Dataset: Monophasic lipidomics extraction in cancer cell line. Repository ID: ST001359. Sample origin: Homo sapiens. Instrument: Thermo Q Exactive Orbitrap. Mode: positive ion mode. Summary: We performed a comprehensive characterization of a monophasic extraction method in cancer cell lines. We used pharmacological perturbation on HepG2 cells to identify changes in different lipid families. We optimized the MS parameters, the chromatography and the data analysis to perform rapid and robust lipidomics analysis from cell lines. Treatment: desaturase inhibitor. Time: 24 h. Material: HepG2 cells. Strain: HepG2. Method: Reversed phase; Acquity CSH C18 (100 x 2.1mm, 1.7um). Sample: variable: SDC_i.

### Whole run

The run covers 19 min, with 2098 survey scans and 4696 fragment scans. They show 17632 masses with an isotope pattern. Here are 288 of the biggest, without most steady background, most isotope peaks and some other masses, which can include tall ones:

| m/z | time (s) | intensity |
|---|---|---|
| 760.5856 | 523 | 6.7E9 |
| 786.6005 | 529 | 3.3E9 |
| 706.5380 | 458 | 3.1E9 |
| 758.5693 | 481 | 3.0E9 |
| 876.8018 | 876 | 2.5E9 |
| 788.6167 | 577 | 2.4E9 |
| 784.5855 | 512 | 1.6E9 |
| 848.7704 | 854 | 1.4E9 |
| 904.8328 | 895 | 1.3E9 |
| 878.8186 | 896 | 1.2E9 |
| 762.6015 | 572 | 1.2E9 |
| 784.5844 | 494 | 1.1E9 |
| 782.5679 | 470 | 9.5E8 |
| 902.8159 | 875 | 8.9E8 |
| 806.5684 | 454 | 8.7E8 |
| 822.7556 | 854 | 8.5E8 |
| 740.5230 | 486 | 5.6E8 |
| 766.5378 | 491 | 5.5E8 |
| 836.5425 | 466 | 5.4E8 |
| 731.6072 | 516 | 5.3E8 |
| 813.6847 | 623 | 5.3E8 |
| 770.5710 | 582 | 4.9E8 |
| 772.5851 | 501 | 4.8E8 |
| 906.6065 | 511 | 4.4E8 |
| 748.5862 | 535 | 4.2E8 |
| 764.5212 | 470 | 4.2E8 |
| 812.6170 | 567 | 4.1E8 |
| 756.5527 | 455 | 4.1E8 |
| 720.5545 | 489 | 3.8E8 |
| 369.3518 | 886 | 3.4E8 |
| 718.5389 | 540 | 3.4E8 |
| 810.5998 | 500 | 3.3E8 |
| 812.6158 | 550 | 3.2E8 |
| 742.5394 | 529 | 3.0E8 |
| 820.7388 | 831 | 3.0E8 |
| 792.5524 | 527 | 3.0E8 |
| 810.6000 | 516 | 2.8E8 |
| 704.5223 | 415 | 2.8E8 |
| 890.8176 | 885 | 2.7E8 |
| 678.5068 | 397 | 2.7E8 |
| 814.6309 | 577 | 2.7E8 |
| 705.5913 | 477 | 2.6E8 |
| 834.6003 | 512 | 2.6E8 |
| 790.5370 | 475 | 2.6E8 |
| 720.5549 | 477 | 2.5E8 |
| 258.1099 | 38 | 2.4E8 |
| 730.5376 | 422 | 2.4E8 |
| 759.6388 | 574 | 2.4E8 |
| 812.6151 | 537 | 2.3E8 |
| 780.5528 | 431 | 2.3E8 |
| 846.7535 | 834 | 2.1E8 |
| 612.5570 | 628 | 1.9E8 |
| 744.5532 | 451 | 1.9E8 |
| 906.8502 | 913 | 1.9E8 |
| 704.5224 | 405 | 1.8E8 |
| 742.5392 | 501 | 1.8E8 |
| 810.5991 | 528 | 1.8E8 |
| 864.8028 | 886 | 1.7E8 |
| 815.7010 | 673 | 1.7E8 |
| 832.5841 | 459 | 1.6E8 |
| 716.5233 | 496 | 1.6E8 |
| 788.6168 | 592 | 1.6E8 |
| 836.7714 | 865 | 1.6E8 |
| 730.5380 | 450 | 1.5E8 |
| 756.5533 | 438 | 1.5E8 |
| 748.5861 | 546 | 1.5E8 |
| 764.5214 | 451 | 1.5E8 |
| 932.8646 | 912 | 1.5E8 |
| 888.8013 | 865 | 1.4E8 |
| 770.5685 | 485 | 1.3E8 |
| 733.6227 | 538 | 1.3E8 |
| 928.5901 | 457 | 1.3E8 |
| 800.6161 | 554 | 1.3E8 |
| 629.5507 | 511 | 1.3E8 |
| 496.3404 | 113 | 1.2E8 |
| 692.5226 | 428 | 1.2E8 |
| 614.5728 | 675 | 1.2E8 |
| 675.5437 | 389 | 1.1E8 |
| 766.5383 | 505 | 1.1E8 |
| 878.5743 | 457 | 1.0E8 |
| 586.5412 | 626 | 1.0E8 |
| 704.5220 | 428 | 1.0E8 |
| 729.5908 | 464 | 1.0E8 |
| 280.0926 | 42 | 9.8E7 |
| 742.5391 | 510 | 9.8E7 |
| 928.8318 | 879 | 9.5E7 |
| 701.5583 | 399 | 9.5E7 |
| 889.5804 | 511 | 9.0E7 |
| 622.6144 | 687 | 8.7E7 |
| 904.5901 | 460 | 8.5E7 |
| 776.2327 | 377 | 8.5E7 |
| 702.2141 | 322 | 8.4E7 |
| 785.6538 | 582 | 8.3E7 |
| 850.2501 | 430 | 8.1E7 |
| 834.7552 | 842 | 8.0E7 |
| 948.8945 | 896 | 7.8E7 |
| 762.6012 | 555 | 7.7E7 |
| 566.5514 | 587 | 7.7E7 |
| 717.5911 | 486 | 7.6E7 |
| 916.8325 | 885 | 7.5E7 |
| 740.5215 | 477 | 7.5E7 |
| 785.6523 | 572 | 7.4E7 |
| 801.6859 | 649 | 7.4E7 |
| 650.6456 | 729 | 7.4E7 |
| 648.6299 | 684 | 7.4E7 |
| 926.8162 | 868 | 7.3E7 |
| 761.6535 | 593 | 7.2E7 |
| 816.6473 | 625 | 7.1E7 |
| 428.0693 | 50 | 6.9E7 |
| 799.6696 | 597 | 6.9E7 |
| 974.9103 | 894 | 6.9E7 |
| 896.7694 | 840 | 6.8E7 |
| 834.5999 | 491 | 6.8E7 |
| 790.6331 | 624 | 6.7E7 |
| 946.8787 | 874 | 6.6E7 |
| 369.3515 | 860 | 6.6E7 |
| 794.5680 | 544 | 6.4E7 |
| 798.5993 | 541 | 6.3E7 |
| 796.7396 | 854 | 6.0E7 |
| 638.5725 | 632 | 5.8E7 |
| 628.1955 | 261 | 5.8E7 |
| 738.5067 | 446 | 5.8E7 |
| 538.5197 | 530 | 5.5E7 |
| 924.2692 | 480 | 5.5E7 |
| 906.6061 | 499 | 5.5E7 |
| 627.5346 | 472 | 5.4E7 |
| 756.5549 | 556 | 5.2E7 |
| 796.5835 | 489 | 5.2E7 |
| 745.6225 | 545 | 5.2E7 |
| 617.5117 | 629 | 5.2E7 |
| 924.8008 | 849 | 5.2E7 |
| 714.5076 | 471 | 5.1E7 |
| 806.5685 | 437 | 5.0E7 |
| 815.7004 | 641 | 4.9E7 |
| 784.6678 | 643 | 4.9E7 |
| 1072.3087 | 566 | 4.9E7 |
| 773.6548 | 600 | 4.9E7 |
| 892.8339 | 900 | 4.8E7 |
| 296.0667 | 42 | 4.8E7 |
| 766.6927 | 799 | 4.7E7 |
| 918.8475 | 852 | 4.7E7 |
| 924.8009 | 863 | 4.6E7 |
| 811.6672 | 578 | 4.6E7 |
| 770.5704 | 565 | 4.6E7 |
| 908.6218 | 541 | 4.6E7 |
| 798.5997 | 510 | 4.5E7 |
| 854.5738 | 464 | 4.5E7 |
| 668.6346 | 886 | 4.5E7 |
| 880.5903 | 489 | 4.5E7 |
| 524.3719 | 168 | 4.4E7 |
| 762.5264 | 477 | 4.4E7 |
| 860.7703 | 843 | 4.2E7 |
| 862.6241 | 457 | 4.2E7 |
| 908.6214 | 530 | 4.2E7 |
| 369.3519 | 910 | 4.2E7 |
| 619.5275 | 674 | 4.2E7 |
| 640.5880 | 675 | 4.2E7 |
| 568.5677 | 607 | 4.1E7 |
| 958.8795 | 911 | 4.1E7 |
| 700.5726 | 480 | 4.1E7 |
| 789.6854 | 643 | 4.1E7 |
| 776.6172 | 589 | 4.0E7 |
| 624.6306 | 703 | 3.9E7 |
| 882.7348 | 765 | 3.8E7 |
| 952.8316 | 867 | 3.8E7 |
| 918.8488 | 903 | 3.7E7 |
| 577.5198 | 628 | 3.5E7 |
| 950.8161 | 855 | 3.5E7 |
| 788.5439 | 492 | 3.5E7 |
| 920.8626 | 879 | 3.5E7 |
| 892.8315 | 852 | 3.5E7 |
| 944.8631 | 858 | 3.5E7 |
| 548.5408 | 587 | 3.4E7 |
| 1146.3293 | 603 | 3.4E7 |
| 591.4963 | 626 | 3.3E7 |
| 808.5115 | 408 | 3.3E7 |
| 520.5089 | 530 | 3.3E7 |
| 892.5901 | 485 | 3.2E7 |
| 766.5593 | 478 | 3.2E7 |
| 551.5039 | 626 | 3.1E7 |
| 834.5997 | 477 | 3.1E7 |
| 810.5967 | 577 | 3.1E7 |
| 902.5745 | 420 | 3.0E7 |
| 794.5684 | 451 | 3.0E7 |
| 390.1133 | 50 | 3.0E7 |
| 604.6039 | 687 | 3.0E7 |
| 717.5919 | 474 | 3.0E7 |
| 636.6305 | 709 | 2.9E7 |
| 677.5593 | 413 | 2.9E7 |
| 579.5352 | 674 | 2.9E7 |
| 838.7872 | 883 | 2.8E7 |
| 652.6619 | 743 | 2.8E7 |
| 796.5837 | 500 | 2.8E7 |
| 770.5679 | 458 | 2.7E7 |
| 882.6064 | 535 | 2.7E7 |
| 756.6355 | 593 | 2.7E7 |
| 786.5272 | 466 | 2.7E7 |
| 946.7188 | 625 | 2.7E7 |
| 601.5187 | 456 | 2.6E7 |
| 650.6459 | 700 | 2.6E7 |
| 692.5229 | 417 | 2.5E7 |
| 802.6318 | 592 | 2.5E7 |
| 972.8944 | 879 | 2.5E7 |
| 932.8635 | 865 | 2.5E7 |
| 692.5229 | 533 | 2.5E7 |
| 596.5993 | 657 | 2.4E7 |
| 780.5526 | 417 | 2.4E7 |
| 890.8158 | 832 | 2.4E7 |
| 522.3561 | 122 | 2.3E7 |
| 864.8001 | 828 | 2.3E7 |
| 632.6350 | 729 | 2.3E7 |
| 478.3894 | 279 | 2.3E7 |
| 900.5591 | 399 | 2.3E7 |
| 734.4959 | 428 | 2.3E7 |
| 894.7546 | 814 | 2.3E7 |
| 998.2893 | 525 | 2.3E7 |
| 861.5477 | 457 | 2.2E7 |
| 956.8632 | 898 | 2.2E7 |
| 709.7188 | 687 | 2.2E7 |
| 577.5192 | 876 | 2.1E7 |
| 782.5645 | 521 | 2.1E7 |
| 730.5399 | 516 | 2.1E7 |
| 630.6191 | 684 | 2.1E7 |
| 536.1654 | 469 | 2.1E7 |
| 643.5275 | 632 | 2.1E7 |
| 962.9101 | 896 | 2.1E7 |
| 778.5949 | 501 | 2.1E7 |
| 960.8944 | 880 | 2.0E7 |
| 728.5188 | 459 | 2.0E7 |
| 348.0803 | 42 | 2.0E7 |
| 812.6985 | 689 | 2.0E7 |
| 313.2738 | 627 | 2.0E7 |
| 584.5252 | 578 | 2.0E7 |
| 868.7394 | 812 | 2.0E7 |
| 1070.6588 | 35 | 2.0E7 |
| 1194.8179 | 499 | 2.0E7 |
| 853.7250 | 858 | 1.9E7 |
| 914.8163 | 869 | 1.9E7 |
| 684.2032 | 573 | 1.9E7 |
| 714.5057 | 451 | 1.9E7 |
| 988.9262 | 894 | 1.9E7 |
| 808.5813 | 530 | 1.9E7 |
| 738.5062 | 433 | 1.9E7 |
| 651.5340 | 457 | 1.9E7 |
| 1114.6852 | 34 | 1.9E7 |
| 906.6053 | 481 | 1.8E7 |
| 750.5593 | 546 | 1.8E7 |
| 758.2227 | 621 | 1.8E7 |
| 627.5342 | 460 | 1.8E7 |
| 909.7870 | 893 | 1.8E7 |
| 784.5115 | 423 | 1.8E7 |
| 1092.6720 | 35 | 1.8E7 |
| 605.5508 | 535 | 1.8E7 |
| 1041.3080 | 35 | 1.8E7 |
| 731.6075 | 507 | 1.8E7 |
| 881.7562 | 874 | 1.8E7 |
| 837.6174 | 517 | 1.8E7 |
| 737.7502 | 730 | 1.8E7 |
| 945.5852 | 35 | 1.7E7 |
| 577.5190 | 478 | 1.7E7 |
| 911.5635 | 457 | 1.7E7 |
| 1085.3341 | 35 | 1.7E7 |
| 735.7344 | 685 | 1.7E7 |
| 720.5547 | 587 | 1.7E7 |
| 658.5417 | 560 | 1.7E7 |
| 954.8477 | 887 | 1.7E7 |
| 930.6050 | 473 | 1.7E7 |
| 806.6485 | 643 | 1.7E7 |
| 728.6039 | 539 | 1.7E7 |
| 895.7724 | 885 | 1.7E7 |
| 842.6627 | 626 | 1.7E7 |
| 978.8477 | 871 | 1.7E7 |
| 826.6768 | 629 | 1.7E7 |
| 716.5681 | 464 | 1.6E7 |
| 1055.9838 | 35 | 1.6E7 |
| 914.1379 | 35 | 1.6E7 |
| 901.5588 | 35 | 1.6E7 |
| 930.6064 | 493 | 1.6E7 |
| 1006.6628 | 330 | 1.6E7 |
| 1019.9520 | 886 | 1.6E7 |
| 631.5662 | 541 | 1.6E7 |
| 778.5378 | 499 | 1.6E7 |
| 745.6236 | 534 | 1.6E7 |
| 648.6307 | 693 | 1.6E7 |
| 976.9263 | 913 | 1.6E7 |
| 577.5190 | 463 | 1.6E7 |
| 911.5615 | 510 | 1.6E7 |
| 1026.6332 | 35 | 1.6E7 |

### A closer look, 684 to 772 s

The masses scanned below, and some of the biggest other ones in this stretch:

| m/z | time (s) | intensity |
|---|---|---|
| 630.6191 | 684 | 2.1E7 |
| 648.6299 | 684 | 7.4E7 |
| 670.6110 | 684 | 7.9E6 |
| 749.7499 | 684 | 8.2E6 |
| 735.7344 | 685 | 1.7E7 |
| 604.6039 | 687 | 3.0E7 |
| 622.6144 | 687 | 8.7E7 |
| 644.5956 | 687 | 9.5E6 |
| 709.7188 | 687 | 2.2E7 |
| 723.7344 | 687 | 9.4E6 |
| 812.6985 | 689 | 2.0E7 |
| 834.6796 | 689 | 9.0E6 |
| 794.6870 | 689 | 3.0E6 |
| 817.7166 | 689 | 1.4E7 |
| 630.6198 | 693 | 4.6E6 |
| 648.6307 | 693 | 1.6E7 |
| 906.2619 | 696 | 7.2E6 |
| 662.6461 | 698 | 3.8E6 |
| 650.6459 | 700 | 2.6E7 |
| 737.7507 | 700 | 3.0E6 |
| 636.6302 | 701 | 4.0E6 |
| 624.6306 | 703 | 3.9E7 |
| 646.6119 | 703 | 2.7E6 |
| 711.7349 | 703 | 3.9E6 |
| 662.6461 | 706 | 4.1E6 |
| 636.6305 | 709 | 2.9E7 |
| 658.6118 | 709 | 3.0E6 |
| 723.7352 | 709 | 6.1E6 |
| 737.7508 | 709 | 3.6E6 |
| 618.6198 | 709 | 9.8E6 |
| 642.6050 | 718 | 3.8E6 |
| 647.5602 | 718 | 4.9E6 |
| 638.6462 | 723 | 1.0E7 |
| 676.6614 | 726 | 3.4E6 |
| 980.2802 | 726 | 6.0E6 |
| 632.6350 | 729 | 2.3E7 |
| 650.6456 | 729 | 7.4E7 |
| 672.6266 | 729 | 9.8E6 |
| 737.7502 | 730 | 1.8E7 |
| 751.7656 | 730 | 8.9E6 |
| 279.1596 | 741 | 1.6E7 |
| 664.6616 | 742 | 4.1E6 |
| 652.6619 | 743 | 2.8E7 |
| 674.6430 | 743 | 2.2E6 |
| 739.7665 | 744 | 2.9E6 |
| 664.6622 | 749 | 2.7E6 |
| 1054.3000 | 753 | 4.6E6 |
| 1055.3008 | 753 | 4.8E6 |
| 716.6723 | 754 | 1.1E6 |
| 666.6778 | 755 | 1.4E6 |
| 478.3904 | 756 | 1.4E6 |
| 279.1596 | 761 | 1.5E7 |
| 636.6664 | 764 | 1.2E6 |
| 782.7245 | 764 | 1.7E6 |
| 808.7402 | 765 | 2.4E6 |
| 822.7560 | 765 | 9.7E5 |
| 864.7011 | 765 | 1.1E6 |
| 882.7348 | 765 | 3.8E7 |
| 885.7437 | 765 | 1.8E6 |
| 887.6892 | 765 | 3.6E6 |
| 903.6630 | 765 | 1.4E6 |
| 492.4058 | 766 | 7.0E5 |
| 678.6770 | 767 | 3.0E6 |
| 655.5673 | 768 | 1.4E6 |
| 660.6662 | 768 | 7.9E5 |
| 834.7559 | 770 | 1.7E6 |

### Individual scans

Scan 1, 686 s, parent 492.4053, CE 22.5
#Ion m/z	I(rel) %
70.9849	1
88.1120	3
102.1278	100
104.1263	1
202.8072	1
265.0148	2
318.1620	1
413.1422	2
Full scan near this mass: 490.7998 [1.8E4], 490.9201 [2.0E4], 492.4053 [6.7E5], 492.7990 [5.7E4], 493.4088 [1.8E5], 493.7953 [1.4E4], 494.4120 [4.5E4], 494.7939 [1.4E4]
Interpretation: Ion formula probably C30H54NO4+. This scan alone may not settle the call. Confidence 0.71.
Peak assignments: 102.1278 C6H16N+

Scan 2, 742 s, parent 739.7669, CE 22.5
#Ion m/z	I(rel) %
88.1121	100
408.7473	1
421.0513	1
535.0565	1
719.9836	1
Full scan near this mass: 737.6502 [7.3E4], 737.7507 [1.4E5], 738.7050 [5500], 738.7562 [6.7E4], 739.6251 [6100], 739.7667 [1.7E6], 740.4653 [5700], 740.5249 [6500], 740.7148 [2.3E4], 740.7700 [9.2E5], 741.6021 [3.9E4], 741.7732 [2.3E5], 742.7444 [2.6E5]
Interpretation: Small ions: 88.1121 C5H14N+. Tentative formulas, best first: C47H99N2O3+, score 0.10. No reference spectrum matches.

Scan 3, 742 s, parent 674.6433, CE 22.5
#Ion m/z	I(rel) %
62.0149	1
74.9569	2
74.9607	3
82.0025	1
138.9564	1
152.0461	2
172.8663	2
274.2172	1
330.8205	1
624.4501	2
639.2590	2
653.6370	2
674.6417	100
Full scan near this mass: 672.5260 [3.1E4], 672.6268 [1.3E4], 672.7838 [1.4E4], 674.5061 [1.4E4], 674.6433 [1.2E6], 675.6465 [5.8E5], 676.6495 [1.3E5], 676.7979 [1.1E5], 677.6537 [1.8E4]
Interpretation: The ion is C42H85NNaO3+. This ion alone may not settle the call.

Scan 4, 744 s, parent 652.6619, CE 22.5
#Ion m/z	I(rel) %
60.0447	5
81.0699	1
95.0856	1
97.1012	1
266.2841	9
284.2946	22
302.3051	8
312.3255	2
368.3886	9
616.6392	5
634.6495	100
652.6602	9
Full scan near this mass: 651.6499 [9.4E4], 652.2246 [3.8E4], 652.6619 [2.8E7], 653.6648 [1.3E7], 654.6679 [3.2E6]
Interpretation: Cer 42:0;O2, C42H85NO3, [M+H]+ (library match). Sum composition; the individual chains are not resolved. Class: ceramide.
Peak assignments: 95.0856 C7H11+; 97.1012 C7H13+; 266.2841 C18H36N+; 284.2946 C18H38NO+; 302.3051 C18H40NO2+; 312.3255 C20H42NO+; 368.3886 C24H50NO+; 616.6392 C42H82NO+; 634.6495 C42H84NO2+; 652.6602 precursor

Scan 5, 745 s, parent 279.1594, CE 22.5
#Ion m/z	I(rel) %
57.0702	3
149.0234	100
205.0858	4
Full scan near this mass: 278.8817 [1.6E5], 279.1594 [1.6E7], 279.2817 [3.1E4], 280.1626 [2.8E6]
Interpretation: Ion C16H23O4+, likely [M+H]+ of C16H22O4; structure open. Confidence 0.77. Class: Benzene and substituted derivatives.
Chance of each structure for C16H22O4 [M+H]+: Dibutyl phthalate, CCCCOC(=O)c1ccccc1C(=O)OCCCC, p=0.44; Diisobutyl phthalate, CC(C)COC(=O)c1ccccc1C(=O)OCC(C)C, p=0.07; Butyl isobutyl phthalate, CCCCOC(=O)c1ccccc1C(=O)OCC(C)C, p=0.06; Octyl hydrogen phthalate, CCCCCCCCOC(=O)c1ccccc1C(=O)O, p=0.05; none of these, p=0.38
Peak assignments: 149.0234 C8H5O3+

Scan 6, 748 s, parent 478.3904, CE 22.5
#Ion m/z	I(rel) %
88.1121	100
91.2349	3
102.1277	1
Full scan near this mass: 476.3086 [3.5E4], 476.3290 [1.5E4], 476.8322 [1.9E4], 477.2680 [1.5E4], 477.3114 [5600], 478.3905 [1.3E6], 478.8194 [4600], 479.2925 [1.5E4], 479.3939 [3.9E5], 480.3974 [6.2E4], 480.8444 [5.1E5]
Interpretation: The ion is C29H52NO4+. Confidence 0.97.
Peak assignments: 88.1121 C5H14N+

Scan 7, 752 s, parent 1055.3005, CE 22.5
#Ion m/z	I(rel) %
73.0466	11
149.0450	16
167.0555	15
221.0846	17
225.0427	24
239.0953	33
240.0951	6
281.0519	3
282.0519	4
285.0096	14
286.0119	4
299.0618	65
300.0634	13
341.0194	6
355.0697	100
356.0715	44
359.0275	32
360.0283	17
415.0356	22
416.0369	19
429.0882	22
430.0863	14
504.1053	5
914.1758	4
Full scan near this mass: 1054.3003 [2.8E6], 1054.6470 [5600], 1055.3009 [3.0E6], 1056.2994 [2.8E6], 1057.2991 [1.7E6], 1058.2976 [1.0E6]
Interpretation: Likely siloxane background ion. Confidence 0.95.

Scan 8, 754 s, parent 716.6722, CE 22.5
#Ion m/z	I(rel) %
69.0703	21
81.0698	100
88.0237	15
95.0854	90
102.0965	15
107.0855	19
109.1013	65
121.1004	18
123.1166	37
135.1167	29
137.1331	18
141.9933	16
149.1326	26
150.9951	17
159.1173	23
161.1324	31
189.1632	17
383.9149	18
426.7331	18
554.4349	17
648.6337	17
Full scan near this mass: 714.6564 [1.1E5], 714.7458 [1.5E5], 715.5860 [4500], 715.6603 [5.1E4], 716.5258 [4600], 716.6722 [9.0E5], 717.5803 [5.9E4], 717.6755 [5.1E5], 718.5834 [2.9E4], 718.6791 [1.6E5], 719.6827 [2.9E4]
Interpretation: Tentative formulas, best first: C50H86NO+, score 0.67. If right, neutral C50H82O, [M+NH4]+. If C50H86NO+: assigned product ions: 189.1632 C14H21+, 161.1324 C12H17+, 159.1173 C12H15+, 149.1326 C11H17+, 137.1331 C10H17+, 135.1167 C10H15+, 123.1166 C9H15+, 121.1004 C9H13+, 109.1013 C8H13+, 107.0855 C8H11+, 95.0854 C7H11+, 81.0698 C6H9+, 69.0703 C5H9+. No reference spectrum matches.

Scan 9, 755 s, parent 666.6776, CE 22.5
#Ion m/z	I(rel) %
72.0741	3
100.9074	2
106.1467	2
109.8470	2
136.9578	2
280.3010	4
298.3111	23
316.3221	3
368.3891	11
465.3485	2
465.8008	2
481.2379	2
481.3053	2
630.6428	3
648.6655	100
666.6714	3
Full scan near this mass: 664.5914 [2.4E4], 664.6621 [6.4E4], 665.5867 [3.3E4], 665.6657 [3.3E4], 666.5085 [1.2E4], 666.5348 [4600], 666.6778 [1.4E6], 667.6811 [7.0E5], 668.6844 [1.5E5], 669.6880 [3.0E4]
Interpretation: Tentatively the lipid Cer 43:0;O2 (C43H87NO3, [M+H]+). Confidence 0.61.
Peak assignments: 280.3010 C19H38N+; 298.3111 C19H40NO+; 368.3891 C24H50NO+; 648.6655 C43H86NO2+; 666.6714 precursor

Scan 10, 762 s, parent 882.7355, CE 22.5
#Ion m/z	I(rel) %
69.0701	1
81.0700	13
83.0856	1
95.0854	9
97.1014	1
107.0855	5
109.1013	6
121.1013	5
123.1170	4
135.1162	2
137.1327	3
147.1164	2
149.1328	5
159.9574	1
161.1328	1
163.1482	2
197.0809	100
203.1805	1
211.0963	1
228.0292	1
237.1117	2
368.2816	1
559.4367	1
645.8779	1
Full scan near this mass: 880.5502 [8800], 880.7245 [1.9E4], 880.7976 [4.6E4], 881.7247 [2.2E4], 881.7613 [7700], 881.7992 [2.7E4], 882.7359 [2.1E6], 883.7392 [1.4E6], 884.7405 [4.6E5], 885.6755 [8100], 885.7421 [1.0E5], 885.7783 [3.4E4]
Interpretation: Likely Ubiquinol, COc1c(O)c(C)c(CC=C(C)CCC=C(C)CCC=C(C)CCC=C(C)CCC=C(C)CCC=C(C)CCC=C(C)CCC=C(C)CCC=C(C)CCC=C(C)C)c(O)c1OC (C59H92O4, [M+NH4]+). Confidence 0.74. Class: Prenol lipids.
Chance of each structure for C59H92O4 [M+NH4]+: Ubiquinol, COc1c(O)c(C)c(CC=C(C)CCC=C(C)CCC=C(C)CCC=C(C)CCC=C(C)CCC=C(C)CCC=C(C)CCC=C(C)CCC=C(C)CCC=C(C)C)c(O)c1OC, p=0.74; none of these, p=0.26
Peak assignments: 81.0700 C6H9+; 95.0854 C7H11+; 107.0855 C8H11+; 109.1013 C8H13+; 121.1013 C9H13+; 123.1170 C9H15+ (*C=C(C)CCC=C(C)C); 149.1328 C11H17+; 197.0809 C10H13O4+ (*Cc1c(C)c(O)c(OC)c(OC)c1O)

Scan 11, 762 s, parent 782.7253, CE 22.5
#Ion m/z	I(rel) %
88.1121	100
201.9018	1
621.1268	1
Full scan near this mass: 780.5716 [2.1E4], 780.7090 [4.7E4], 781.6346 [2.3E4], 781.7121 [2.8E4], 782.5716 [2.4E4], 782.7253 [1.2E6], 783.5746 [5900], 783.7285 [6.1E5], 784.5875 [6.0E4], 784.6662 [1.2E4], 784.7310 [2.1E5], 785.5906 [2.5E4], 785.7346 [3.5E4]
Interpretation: Ion formula probably C48H96NO6+. Confidence 0.85.

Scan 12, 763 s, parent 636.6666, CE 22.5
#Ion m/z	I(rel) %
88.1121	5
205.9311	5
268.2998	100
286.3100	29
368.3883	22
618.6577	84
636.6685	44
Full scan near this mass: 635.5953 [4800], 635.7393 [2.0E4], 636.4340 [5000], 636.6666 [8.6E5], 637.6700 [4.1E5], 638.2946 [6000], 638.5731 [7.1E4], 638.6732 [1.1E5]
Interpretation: [M+H]+ of C42H85NO2; a weak lead is N-[(2S,3R)-3-hydroxyoctadecan-2-yl]tetracosanamide, CCCCCCCCCCCCCCCCCCCCCCCC(=O)NC(C)C(O)CCCCCCCCCCCCCCC or something close to it. Confidence 0.53.
Peak assignments: 88.1121 C5H14N+; 268.2998 C18H38N+; 286.3100 C18H40NO+; 368.3883 C24H50NO+; 618.6577 C42H84NO+; 636.6685 precursor

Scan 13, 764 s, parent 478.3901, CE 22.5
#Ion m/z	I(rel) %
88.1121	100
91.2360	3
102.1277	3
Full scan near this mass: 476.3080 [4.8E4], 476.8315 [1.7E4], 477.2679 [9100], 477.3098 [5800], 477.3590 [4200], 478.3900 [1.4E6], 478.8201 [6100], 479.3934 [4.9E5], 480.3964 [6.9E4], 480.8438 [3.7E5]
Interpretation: The ion is C29H52NO4+. Confidence 0.97.
Peak assignments: 88.1121 C5H14N+

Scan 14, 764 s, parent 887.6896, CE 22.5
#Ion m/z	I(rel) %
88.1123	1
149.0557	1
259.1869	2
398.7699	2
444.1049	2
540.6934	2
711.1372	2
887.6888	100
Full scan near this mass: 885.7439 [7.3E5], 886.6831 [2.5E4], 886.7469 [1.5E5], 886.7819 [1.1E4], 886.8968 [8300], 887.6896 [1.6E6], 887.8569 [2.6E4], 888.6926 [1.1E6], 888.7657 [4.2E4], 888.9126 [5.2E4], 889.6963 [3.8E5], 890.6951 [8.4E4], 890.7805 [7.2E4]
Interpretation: Comes out with scan 10, and the two masses fit one molecule, C59H92O4, as [M+NH4]+ there and [M+Na]+ here. That would make the ion C59H92NaO4+.

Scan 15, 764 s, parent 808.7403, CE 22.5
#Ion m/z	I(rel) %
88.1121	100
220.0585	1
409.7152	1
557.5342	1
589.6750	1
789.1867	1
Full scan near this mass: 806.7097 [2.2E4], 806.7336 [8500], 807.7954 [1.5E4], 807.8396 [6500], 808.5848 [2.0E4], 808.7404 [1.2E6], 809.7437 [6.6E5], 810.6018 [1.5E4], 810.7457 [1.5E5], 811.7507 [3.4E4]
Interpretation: Ion formula probably C50H98NO6+. Confidence 0.72.
Peak assignments: 88.1121 C5H14N+

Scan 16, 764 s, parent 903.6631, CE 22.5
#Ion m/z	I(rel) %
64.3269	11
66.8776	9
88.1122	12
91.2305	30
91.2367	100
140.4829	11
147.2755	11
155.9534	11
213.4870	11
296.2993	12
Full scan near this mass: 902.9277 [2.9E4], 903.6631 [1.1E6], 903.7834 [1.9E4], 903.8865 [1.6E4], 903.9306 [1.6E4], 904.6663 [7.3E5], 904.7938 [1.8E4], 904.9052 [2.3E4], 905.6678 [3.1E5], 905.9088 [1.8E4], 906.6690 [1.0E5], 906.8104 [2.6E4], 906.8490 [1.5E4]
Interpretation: Comes out with scan 10, and the two masses fit one molecule, C59H92O4, as [M+NH4]+ there and [M+K]+ here. So this ion is probably C59H92KO4+.

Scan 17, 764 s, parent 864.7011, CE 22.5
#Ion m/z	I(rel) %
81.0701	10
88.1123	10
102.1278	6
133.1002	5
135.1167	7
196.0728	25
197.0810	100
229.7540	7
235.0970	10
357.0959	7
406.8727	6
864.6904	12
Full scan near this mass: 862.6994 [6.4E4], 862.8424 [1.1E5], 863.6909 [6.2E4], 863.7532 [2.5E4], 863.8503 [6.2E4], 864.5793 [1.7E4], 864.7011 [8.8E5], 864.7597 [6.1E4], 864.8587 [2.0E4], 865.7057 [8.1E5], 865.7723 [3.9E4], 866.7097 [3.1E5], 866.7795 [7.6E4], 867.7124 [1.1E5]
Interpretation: Small ions: 135.1167 C10H15+, 102.1278 C6H16N+, 88.1123 C5H14N+, 81.0701 C6H9+. No confident formula. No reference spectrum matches.

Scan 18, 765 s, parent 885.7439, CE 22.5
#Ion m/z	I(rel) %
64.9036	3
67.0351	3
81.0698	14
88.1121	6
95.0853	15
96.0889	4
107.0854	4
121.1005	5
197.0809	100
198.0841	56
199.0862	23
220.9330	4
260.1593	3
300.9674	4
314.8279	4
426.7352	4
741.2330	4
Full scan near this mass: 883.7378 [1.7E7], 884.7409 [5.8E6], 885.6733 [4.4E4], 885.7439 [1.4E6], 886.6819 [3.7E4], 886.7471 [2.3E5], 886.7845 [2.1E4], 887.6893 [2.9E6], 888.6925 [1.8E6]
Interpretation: Small ions: 121.1005 C9H13+, 95.0853 C7H11+, 88.1121 C5H14N+, 81.0698 C6H9+. No confident formula. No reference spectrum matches.

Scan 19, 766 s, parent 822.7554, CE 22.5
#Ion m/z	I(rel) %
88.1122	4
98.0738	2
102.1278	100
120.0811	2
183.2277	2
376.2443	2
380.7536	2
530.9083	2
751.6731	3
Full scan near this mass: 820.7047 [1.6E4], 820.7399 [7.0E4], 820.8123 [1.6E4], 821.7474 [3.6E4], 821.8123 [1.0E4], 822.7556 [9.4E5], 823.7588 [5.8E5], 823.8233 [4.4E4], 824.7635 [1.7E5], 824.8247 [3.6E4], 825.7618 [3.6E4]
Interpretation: Ion formula probably C51H100NO6+. Confidence 0.66.

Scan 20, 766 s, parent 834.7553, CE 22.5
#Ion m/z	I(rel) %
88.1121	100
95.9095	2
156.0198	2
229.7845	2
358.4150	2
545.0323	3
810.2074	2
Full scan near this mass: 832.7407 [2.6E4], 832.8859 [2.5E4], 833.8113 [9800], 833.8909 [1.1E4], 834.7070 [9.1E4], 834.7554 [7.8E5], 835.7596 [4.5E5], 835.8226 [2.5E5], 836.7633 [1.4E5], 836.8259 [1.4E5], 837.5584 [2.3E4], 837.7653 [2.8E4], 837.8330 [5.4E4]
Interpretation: Ion formula probably C52H100NO6+. Confidence 0.69.

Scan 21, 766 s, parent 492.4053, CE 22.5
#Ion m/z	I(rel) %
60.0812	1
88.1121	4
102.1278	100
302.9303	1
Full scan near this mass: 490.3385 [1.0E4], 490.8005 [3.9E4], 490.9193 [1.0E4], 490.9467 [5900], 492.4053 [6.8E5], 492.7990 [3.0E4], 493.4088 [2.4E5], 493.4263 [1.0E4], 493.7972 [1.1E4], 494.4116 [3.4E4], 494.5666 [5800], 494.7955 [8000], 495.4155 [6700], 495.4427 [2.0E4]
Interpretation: Ion formula probably C30H54NO4+. Confidence 0.75.
Peak assignments: 102.1278 C6H16N+

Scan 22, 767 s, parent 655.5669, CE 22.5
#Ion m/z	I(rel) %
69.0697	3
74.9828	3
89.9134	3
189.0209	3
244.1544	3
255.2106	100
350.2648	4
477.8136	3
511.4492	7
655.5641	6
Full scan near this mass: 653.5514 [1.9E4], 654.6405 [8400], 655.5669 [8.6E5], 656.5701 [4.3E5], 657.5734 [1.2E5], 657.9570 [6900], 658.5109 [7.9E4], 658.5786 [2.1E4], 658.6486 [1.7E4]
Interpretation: Ion formula probably C43H75O4+. Confidence 0.56.
Peak assignments: 255.2106 C19H27+; 511.4492 C35H59O2+; 655.5641 precursor

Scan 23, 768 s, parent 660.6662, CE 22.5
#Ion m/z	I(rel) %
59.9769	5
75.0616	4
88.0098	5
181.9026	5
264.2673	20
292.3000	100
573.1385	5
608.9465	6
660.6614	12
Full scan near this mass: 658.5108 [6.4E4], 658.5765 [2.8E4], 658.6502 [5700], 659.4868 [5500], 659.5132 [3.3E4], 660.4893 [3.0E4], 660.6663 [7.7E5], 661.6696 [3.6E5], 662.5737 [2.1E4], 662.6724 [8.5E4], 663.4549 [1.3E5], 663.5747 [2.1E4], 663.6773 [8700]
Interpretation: Probably Cer 44:1;O2, C44H87NO3, as [M+H-H2O]+. Confidence 0.72.
Peak assignments: 264.2673 C18H34N+; 292.3000 C20H38N+; 660.6614 precursor

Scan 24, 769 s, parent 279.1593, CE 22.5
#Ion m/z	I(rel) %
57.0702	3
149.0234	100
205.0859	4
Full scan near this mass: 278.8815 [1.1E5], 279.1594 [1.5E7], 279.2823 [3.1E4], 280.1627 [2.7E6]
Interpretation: Ion C16H23O4+, likely [M+H]+ of C16H22O4; structure open. Confidence 0.76. Class: Benzene and substituted derivatives.
Chance of each structure for C16H22O4 [M+H]+: Dibutyl phthalate, CCCCOC(=O)c1ccccc1C(=O)OCCCC, p=0.44; Diisobutyl phthalate, CC(C)COC(=O)c1ccccc1C(=O)OCC(C)C, p=0.07; Butyl isobutyl phthalate, CCCCOC(=O)c1ccccc1C(=O)OCC(C)C, p=0.06; Octyl hydrogen phthalate, CCCCCCCCOC(=O)c1ccccc1C(=O)O, p=0.05; none of these, p=0.38
Peak assignments: 149.0234 C8H5O3+

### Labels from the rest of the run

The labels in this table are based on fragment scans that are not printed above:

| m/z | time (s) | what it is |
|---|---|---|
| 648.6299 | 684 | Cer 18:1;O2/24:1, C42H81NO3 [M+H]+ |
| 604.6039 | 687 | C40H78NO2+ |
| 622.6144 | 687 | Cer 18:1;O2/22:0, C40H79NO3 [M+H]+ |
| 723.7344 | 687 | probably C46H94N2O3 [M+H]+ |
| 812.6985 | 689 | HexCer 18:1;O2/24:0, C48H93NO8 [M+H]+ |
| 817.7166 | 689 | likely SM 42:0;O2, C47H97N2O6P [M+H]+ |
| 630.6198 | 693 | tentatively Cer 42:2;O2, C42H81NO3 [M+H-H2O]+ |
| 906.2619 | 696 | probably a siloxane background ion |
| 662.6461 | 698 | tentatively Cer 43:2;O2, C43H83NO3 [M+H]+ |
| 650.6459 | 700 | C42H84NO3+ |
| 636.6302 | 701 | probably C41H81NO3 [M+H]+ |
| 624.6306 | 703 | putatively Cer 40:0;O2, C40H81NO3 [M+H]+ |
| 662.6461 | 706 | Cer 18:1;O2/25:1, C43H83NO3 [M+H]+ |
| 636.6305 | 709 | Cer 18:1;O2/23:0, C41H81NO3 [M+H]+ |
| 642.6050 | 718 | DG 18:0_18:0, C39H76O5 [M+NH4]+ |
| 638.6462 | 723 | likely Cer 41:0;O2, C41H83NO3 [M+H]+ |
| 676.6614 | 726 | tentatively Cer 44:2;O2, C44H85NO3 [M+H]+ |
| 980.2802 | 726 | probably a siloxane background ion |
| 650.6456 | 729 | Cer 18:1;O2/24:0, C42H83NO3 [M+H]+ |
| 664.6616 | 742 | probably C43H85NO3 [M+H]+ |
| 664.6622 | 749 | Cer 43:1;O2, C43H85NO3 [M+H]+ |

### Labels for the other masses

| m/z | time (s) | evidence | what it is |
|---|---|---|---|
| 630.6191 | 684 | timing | probably [M+H-H2O]+ of the molecule that gives 648.6299 (Cer 18:1;O2/24:1) |
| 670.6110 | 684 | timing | probably [M+Na]+ of the molecule that gives 648.6299 (Cer 18:1;O2/24:1) |
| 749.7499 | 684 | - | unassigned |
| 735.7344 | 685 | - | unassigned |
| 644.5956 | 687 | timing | probably [M+Na]+ of the molecule that gives 622.6144 (Cer 18:1;O2/22:0) |
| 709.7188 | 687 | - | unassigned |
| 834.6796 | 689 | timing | probably [M+Na]+ of the molecule that gives 812.6985 (HexCer 18:1;O2/24:0) |
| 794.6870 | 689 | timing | probably [M+H-H2O]+ of the molecule that gives 812.6985 (HexCer 18:1;O2/24:0) |
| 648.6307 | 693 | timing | probably [M+H]+ of the molecule that gives 630.6198 (tentatively Cer 42:2;O2) |
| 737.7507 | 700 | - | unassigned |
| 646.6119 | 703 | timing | probably [M+Na]+ of the molecule that gives 624.6306 (putatively Cer 40:0;O2) |
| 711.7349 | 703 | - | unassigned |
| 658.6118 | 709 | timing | probably [M+Na]+ of the molecule that gives 636.6305 (Cer 18:1;O2/23:0) |
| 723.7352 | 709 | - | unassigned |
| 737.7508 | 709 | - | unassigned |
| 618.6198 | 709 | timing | probably [M+H-H2O]+ of the molecule that gives 636.6305 (Cer 18:1;O2/23:0) |
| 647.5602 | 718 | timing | probably [M+Na]+ of the molecule that gives 642.6050 (DG 18:0_18:0) |
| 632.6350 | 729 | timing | probably [M+H-H2O]+ of the molecule that gives 650.6456 (Cer 18:1;O2/24:0) |
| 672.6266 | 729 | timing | probably [M+Na]+ of the molecule that gives 650.6456 (Cer 18:1;O2/24:0) |
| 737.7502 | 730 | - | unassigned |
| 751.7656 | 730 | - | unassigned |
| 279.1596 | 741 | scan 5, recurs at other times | probably C16H22O4 [M+H]+ (perhaps background, or a peak's tail) |
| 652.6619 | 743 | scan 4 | putatively Cer 42:0;O2, C42H85NO3 [M+H]+ |
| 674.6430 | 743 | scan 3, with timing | probably [M+Na]+ of the molecule that gives 652.6619 (putatively Cer 42:0;O2) |
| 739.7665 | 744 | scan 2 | unassigned |
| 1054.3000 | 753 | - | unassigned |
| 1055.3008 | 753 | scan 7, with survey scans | probably an isotope peak of 1054.3000 |
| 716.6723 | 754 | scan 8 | unassigned |
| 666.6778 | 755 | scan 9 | tentatively Cer 43:0;O2, C43H87NO3 [M+H]+ |
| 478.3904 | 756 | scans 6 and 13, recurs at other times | C29H52NO4+ (perhaps background, or a peak's tail) |
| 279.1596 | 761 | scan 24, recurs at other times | probably C16H22O4 [M+H]+ (perhaps background, or a peak's tail) |
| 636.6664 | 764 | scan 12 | tentatively N-[(2S,3R)-3-hydroxyoctadecan-2-yl]tetracosanamide or an isomer, C42H85NO2 [M+H]+ |
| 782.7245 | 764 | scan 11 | tentatively C48H96NO6+ |
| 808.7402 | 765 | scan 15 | tentatively C50H98NO6+ |
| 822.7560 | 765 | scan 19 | tentatively C51H100NO6+ |
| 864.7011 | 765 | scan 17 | unassigned |
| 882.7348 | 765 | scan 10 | likely Ubiquinol, C59H92O4 [M+NH4]+ |
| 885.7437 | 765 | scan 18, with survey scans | probably an isotope peak of 882.7348 |
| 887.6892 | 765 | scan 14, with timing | probably [M+Na]+ of the molecule that gives 882.7348 (likely Ubiquinol) |
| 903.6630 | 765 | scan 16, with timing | probably [M+K]+ of the molecule that gives 882.7348 (likely Ubiquinol) |
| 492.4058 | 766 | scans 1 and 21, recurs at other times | tentatively C30H54NO4+ (perhaps background, or a peak's tail) |
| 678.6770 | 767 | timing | probably [M+H]+ of the molecule that gives 660.6662 (likely Cer 44:1;O2) |
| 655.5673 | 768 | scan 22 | tentatively C43H75O4+ |
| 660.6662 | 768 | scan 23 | likely Cer 44:1;O2, C44H87NO3 [M+H-H2O]+ |
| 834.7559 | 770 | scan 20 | tentatively C52H100NO6+ |

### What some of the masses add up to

- At 684 s, 3 masses probably come from one molecule, Cer 18:1;O2/24:1 (C42H81NO3): 648.6299 [M+H]+, 670.6110 [M+Na]+ and 630.6191 [M+H-H2O]+.
- At 687 s, 2 masses probably come from one molecule, Cer 18:1;O2/22:0 (C40H79NO3): 622.6144 [M+H]+ and 644.5956 [M+Na]+.
- At 689 s, 3 masses probably come from one molecule, HexCer 18:1;O2/24:0 (C48H93NO8): 812.6985 [M+H]+, 834.6796 [M+Na]+ and 794.6870 [M+H-H2O]+.
- At 693 s, 2 masses probably come from one molecule, tentatively Cer 42:2;O2 (C42H81NO3): 630.6198 [M+H-H2O]+ and 648.6307 [M+H]+.
- At 703 s, 2 masses probably come from one molecule, putatively Cer 40:0;O2 (C40H81NO3): 624.6306 [M+H]+ and 646.6119 [M+Na]+.
- At 709 s, 3 masses probably come from one molecule, Cer 18:1;O2/23:0 (C41H81NO3): 636.6305 [M+H]+, 658.6118 [M+Na]+ and 618.6198 [M+H-H2O]+.
- At 718 s, 2 masses probably come from one molecule, DG 18:0_18:0 (C39H76O5): 642.6050 [M+NH4]+ and 647.5602 [M+Na]+.
- At 729 s, 3 masses probably come from one molecule, Cer 18:1;O2/24:0 (C42H83NO3): 650.6456 [M+H]+, 672.6266 [M+Na]+ and 632.6350 [M+H-H2O]+.
- At 743 s, 2 masses probably come from one molecule, putatively Cer 42:0;O2 (C42H85NO3): 652.6619 [M+H]+ and 674.6430 [M+Na]+.
- At 765 s, 3 masses probably come from one molecule, likely Ubiquinol (C59H92O4): 882.7348 [M+NH4]+, 887.6892 [M+Na]+ and 903.6630 [M+K]+.
- At 768 s, 2 masses probably come from one molecule, likely Cer 44:1;O2 (C44H87NO3): 660.6662 [M+H-H2O]+ and 678.6770 [M+H]+.